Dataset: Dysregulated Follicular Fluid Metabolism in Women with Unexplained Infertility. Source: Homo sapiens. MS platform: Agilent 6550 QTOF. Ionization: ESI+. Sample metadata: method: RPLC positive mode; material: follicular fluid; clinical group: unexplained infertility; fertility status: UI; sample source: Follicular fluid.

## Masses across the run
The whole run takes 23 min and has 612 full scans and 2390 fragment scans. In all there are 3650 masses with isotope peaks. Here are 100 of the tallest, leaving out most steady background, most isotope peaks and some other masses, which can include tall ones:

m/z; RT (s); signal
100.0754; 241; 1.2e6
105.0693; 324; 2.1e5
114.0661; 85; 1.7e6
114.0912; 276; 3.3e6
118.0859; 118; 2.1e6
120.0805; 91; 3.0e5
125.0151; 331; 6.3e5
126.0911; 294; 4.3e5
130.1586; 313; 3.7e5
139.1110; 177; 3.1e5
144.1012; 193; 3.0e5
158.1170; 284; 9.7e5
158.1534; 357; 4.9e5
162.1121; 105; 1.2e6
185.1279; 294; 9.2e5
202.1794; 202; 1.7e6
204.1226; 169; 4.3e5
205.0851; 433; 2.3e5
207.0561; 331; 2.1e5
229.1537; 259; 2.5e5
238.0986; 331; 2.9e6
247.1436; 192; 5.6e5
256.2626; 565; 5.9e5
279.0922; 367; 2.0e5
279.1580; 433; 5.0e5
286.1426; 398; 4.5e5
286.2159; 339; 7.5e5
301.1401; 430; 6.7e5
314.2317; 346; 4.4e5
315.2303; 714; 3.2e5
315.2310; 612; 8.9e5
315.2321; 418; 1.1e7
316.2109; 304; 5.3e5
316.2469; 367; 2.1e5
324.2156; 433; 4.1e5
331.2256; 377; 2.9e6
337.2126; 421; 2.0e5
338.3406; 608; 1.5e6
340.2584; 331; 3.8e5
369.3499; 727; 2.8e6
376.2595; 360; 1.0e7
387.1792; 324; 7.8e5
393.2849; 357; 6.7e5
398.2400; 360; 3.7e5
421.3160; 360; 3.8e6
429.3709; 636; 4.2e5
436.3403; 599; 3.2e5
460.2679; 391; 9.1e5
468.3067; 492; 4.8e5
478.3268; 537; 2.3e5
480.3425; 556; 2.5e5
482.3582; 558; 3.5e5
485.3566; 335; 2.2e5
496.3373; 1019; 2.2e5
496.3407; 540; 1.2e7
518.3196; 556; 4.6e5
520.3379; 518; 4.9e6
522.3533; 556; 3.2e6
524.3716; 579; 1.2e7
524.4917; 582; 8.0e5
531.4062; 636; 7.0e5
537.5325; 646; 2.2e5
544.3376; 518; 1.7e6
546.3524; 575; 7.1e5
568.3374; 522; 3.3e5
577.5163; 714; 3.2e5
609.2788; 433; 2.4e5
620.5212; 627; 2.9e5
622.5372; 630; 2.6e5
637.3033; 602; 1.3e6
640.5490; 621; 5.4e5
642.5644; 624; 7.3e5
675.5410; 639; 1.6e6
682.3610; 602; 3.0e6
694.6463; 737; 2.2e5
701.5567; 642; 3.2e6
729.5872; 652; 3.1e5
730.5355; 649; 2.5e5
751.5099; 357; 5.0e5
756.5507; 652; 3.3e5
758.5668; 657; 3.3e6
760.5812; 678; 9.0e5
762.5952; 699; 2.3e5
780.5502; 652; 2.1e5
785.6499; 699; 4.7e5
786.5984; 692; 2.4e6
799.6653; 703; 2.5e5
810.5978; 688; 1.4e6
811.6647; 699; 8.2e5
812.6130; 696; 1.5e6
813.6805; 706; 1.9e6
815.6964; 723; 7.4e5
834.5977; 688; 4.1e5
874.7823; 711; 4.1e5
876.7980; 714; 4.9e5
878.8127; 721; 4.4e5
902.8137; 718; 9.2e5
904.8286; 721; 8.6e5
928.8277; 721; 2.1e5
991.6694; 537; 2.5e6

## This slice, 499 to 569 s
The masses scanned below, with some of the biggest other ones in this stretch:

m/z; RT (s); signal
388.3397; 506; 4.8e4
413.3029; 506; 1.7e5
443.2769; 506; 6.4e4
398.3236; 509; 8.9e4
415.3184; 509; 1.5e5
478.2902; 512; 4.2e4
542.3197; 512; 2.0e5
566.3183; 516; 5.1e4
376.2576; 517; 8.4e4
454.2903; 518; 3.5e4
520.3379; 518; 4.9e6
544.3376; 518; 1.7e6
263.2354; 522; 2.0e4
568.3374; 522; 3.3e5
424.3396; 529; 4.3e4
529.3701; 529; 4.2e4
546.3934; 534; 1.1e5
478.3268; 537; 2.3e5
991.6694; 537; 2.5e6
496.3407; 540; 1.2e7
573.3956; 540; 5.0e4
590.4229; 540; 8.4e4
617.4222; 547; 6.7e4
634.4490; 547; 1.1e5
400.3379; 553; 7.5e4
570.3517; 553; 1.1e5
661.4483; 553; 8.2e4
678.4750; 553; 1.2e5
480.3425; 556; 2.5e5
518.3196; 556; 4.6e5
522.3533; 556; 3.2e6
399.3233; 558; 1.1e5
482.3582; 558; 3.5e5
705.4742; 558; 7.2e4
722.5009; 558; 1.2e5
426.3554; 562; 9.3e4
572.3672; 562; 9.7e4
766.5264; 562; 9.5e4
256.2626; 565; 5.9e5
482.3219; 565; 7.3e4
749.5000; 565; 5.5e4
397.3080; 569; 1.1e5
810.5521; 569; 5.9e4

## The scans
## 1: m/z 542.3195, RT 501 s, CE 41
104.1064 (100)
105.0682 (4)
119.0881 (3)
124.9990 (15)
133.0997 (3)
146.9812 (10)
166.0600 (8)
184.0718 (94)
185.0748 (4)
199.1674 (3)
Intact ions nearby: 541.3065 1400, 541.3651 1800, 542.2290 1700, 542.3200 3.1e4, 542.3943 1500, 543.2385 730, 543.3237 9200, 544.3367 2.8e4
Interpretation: Peaks explained: 146.9812 C2H5NaO4P+, 104.1064 C5H14NO+. Ion formula C26H50NNaO7P+; adduct and structure open. Class: Glycerophospholipids.

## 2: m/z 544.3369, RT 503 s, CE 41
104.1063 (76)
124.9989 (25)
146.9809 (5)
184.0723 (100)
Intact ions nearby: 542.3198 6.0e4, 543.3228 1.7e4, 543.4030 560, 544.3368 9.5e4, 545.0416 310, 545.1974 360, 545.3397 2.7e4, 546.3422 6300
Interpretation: Assigned ions: 184.0723 C5H15NO4P+, 124.9989 C2H6O4P+, 104.1063 C5H14NO+. Probably LPC 20:4, C28H50NO7P, as [M+H]+.

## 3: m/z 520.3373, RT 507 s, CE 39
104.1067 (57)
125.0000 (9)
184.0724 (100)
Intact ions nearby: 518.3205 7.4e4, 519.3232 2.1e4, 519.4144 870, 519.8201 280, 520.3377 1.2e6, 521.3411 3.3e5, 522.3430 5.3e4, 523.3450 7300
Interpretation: Fragment formulas: 184.0724 C5H15NO4P+, 125.0000 C2H6O4P+, 104.1067 C5H14NO+. lysophosphatidylcholine; LPC 18:2; C26H50NO7P; [M+H]+.

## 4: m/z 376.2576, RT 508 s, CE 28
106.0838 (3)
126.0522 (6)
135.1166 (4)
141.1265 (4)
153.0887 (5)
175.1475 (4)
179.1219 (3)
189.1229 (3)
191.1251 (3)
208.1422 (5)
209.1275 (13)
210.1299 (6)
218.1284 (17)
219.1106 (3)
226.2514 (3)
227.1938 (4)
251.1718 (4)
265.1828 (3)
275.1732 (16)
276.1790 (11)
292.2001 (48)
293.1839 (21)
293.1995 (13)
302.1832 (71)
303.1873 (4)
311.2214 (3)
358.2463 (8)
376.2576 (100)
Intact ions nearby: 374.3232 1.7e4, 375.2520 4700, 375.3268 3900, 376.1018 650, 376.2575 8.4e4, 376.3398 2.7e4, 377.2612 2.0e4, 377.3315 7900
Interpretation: Peaks explained: 302.1832 C17H24N3O2+, 292.2001 C16H26N3O2+. Likely formula C21H33N3O3 ([M+H]+, ion C21H34N3O3+). Class: Benzene and substituted derivatives.
Chance of each structure for C21H33N3O3 [M+H]+:
  0.62 CC(C)(C)C(=O)Nc1cc(NC(=O)C(C)(C)C)cc(NC(=O)C(C)(C)C)c1
  0.38 something else

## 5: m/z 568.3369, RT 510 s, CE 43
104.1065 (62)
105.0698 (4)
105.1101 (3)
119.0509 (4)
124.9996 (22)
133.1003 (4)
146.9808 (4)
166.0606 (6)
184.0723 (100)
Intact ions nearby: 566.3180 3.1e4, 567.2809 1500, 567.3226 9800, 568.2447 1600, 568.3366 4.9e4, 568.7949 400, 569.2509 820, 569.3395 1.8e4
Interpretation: Fragments: 184.0723 C5H15NO4P+, 124.9996 C2H6O4P+, 105.0698 C8H9+, 104.1065 C5H14NO+. Likely formula C30H50NO7P ([M+H]+, ion C30H51NO7P+). Class: Glycerophospholipids.

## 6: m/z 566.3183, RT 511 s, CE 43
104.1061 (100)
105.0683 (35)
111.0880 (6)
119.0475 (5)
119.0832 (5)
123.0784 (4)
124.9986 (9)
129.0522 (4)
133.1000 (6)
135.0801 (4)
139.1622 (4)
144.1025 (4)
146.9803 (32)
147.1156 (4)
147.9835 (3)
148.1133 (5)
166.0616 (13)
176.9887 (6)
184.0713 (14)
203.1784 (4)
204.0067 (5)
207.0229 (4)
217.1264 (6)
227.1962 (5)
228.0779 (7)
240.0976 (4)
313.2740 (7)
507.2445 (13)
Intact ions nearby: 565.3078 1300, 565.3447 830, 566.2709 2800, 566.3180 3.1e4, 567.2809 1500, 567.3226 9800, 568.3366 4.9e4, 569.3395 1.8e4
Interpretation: Comes out with scan 2, and the two masses fit one molecule, C28H50NO7P, as [M+H]+ there and [M+Na]+ here. Precursor loses C3H9N to 507.2445. Probably LPC 20:4, C28H50NO7P, as [M+Na]+. Another ion of the same compound would help confirm this.

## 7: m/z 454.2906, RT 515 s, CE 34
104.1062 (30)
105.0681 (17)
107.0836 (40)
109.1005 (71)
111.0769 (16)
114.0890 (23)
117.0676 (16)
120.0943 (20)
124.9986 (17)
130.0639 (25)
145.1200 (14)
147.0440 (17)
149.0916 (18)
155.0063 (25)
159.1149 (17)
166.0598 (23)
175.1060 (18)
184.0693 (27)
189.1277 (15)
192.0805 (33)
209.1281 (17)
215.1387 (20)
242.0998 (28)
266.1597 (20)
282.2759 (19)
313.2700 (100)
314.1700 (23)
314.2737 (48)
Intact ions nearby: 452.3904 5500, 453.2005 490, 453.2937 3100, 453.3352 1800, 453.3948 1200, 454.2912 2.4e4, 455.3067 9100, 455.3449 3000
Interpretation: Ion formula probably C21H45NO7P+. This scan alone may not settle the call.

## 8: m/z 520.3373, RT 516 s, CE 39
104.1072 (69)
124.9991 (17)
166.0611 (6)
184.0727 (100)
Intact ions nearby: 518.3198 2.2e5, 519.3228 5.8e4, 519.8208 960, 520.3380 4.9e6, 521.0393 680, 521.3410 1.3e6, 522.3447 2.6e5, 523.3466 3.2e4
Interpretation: Assigned product ions: 184.0727 C5H15NO4P+, 104.1072 C5H14NO+. Likely formula C26H50NO7P ([M+H]+, ion C26H51NO7P+). Class: Glycerophospholipids.

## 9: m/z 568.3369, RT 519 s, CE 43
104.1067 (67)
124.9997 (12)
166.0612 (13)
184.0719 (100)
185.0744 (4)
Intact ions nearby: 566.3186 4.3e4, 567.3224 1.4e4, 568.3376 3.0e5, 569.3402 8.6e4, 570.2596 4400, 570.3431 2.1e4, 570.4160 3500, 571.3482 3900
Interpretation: LPC 22:6, C30H50NO7P, [M+H]+; lysophosphatidylcholine by its class-specific fragments.

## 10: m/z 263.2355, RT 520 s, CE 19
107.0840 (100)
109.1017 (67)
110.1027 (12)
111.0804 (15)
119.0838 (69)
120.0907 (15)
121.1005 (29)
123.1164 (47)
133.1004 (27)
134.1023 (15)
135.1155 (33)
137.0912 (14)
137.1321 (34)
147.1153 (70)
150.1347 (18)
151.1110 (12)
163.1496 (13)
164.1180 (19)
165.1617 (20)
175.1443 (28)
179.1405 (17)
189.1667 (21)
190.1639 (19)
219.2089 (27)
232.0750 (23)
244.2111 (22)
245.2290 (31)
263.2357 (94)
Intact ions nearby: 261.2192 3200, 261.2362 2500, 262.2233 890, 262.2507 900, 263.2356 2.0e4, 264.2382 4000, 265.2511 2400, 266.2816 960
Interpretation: Ion formula C18H31O+; adduct and structure open. This scan alone may not settle the call.

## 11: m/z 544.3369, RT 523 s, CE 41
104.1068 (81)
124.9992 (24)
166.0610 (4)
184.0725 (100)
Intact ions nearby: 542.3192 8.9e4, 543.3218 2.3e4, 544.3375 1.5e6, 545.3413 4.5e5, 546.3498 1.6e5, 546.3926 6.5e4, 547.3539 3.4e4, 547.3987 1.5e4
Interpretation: Assigned ions: 184.0725 C5H15NO4P+, 166.0610 C5H13NO3P+, 124.9992 C2H6O4P+, 104.1068 C5H14NO+. Lipid: LPC 20:4 (C28H50NO7P, [M+H]+). The chain is known only by its carbons and double bonds.

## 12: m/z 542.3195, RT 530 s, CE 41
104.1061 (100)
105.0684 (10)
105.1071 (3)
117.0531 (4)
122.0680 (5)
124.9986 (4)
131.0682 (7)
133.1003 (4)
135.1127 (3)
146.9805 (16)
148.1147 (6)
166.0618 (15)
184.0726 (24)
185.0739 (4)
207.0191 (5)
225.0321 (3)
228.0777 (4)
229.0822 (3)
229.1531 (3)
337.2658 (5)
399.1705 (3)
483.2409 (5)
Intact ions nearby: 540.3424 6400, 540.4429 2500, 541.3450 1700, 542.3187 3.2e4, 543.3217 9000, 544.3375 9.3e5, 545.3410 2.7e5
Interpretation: Fragment formulas: 146.9805 C2H5NaO4P+, 105.0684 C8H9+, 104.1061 C5H14NO+. Probably LPC 18:2, C26H50NO7P, as [M+Na]+.

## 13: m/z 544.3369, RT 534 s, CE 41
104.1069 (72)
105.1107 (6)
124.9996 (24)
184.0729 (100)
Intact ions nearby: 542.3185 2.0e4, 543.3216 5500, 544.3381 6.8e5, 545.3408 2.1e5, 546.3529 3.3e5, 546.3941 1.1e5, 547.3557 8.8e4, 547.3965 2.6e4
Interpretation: Assigned product ions: 184.0729 C5H15NO4P+, 124.9996 C2H6O4P+, 104.1069 C5H14NO+. Probably LPC 20:4, C28H50NO7P, as [M+H]+.

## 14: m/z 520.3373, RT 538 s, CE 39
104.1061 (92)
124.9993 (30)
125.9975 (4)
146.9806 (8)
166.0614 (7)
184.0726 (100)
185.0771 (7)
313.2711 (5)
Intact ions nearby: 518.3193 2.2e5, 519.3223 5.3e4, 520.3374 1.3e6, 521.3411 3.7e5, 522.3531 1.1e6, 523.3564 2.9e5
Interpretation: Assigned product ions: 184.0726 C5H15NO4P+, 124.9993 C2H6O4P+, 104.1061 C5H14NO+. Likely formula C26H50NO7P ([M+H]+, ion C26H51NO7P+). Class: Glycerophospholipids.

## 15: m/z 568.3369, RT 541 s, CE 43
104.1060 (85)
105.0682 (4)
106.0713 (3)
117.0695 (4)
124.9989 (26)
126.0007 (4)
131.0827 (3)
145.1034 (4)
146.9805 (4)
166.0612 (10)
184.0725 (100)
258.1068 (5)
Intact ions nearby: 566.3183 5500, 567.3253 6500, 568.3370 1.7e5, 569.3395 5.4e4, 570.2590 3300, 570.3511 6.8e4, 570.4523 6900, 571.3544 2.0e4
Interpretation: Peaks explained: 184.0725 C5H15NO4P+, 166.0612 C5H13NO3P+, 124.9989 C2H6O4P+, 117.0695 C9H9+, 104.1060 C5H14NO+. Likely formula C30H50NO7P ([M+H]+, ion C30H51NO7P+). Class: Glycerophospholipids.

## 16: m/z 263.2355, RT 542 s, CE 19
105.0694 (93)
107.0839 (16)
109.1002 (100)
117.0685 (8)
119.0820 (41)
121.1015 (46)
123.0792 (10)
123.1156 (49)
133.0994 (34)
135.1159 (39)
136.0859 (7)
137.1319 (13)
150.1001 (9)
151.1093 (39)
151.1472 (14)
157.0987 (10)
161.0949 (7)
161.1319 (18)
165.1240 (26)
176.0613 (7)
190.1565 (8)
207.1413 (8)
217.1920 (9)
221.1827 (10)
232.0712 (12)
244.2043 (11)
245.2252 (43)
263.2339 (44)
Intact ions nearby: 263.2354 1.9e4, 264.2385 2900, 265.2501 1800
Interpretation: Precursor loses H2O to 245.2252. Assigned ions: 109.1002 C8H13+, 105.0694 C8H9+. A weak lead: FA 18:2, C18H32O2, [M+H-H2O]+.

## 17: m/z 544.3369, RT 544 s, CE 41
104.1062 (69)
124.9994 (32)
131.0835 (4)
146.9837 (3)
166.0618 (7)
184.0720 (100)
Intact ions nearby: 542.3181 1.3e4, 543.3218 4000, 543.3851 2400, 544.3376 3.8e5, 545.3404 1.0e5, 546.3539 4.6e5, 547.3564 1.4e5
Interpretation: Fragments: 184.0720 C5H15NO4P+, 124.9994 C2H6O4P+, 104.1062 C5H14NO+. Probably LPC 20:4, C28H50NO7P, as [M+H]+.

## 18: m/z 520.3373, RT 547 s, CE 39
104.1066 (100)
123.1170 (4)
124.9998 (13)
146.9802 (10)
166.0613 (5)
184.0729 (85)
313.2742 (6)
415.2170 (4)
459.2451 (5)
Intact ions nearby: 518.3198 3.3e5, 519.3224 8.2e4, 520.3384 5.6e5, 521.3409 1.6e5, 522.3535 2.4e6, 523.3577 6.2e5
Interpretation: Fragment formulas: 184.0729 C5H15NO4P+, 166.0613 C5H13NO3P+, 124.9998 C2H6O4P+, 104.1066 C5H14NO+. Likely formula C26H50NO7P ([M+H]+, ion C26H51NO7P+). Class: Glycerophospholipids.

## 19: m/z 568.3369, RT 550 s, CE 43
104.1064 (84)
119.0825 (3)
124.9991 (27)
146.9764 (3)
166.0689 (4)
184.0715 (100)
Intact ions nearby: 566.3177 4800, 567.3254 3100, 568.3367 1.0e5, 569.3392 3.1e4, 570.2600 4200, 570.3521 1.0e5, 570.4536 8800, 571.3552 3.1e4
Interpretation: Fragments: 184.0715 C5H15NO4P+, 104.1064 C5H14NO+. Likely formula C30H50NO7P ([M+H]+, ion C30H51NO7P+). Class: Glycerophospholipids.

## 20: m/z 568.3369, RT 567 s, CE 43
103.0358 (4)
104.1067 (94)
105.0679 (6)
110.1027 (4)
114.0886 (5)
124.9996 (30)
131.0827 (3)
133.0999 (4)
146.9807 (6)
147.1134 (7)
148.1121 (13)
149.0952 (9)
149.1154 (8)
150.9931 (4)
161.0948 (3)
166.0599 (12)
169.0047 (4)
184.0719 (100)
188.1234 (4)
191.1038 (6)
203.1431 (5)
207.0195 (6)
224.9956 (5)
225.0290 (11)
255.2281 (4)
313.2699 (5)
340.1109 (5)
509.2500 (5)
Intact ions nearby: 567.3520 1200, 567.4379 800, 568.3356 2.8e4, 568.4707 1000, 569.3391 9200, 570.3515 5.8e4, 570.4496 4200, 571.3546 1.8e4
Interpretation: Peaks explained: 184.0719 C5H15NO4P+, 104.1067 C5H14NO+. Probably LPC 22:6, C30H50NO7P, as [M+H]+.

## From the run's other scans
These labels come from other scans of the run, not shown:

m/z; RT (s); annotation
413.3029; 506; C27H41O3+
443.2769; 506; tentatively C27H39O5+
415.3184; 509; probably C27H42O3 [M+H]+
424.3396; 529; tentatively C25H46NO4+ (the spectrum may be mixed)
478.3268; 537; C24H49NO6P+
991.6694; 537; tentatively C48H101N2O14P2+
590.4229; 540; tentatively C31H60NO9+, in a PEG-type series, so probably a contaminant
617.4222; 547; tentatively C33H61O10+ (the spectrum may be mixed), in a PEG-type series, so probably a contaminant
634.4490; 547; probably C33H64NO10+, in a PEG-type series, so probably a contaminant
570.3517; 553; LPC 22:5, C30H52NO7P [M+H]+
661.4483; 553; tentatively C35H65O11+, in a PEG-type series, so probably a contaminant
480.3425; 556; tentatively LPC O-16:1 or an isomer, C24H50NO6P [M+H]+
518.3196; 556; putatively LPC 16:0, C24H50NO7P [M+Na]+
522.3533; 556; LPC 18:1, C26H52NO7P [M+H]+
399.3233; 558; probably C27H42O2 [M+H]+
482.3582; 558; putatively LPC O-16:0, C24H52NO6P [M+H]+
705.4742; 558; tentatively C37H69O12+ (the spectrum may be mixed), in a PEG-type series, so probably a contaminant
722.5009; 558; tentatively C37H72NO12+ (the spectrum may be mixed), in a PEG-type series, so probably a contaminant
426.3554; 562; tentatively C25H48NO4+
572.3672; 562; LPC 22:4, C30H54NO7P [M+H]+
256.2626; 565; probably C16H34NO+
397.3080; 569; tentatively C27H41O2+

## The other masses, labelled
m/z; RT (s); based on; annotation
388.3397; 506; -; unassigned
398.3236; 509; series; probably an ethoxylated polymer, one of a series 44.026 Da apart in neutral mass
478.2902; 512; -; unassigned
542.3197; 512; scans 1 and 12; likely LPC 18:2, C26H50NO7P [M+Na]+
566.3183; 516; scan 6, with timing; probably [M+Na]+ of the molecule that gives 544.3376 (likely LPC 20:4)
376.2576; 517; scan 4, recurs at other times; probably C21H33N3O3 [M+H]+ (perhaps background, or a peak's tail)
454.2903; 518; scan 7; tentatively C21H45NO7P+
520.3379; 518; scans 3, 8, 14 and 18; LPC 18:2, C26H50NO7P [M+H]+
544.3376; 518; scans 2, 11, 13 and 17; likely LPC 20:4, C28H50NO7P [M+H]+
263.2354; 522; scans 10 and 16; tentatively FA 18:2, C18H32O2 [M+H-H2O]+
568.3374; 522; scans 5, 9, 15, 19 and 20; LPC 22:6, C30H50NO7P [M+H]+
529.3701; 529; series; probably an ethoxylated polymer, one of a series 44.026 Da apart in neutral mass
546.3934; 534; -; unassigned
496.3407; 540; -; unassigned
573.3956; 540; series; probably an ethoxylated polymer, one of a series 44.026 Da apart in neutral mass
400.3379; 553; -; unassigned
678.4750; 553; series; probably an ethoxylated polymer, one of a series 44.026 Da apart in neutral mass
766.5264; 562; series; probably an ethoxylated polymer, one of a series 44.026 Da apart in neutral mass
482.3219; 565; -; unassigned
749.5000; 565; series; probably an ethoxylated polymer, one of a series 44.026 Da apart in neutral mass
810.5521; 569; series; probably an ethoxylated polymer, one of a series 44.026 Da apart in neutral mass

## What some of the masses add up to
- At 518 s, 2 masses probably come from one molecule, likely LPC 20:4 (C28H50NO7P): 544.3376 [M+H]+ and 566.3183 [M+Na]+.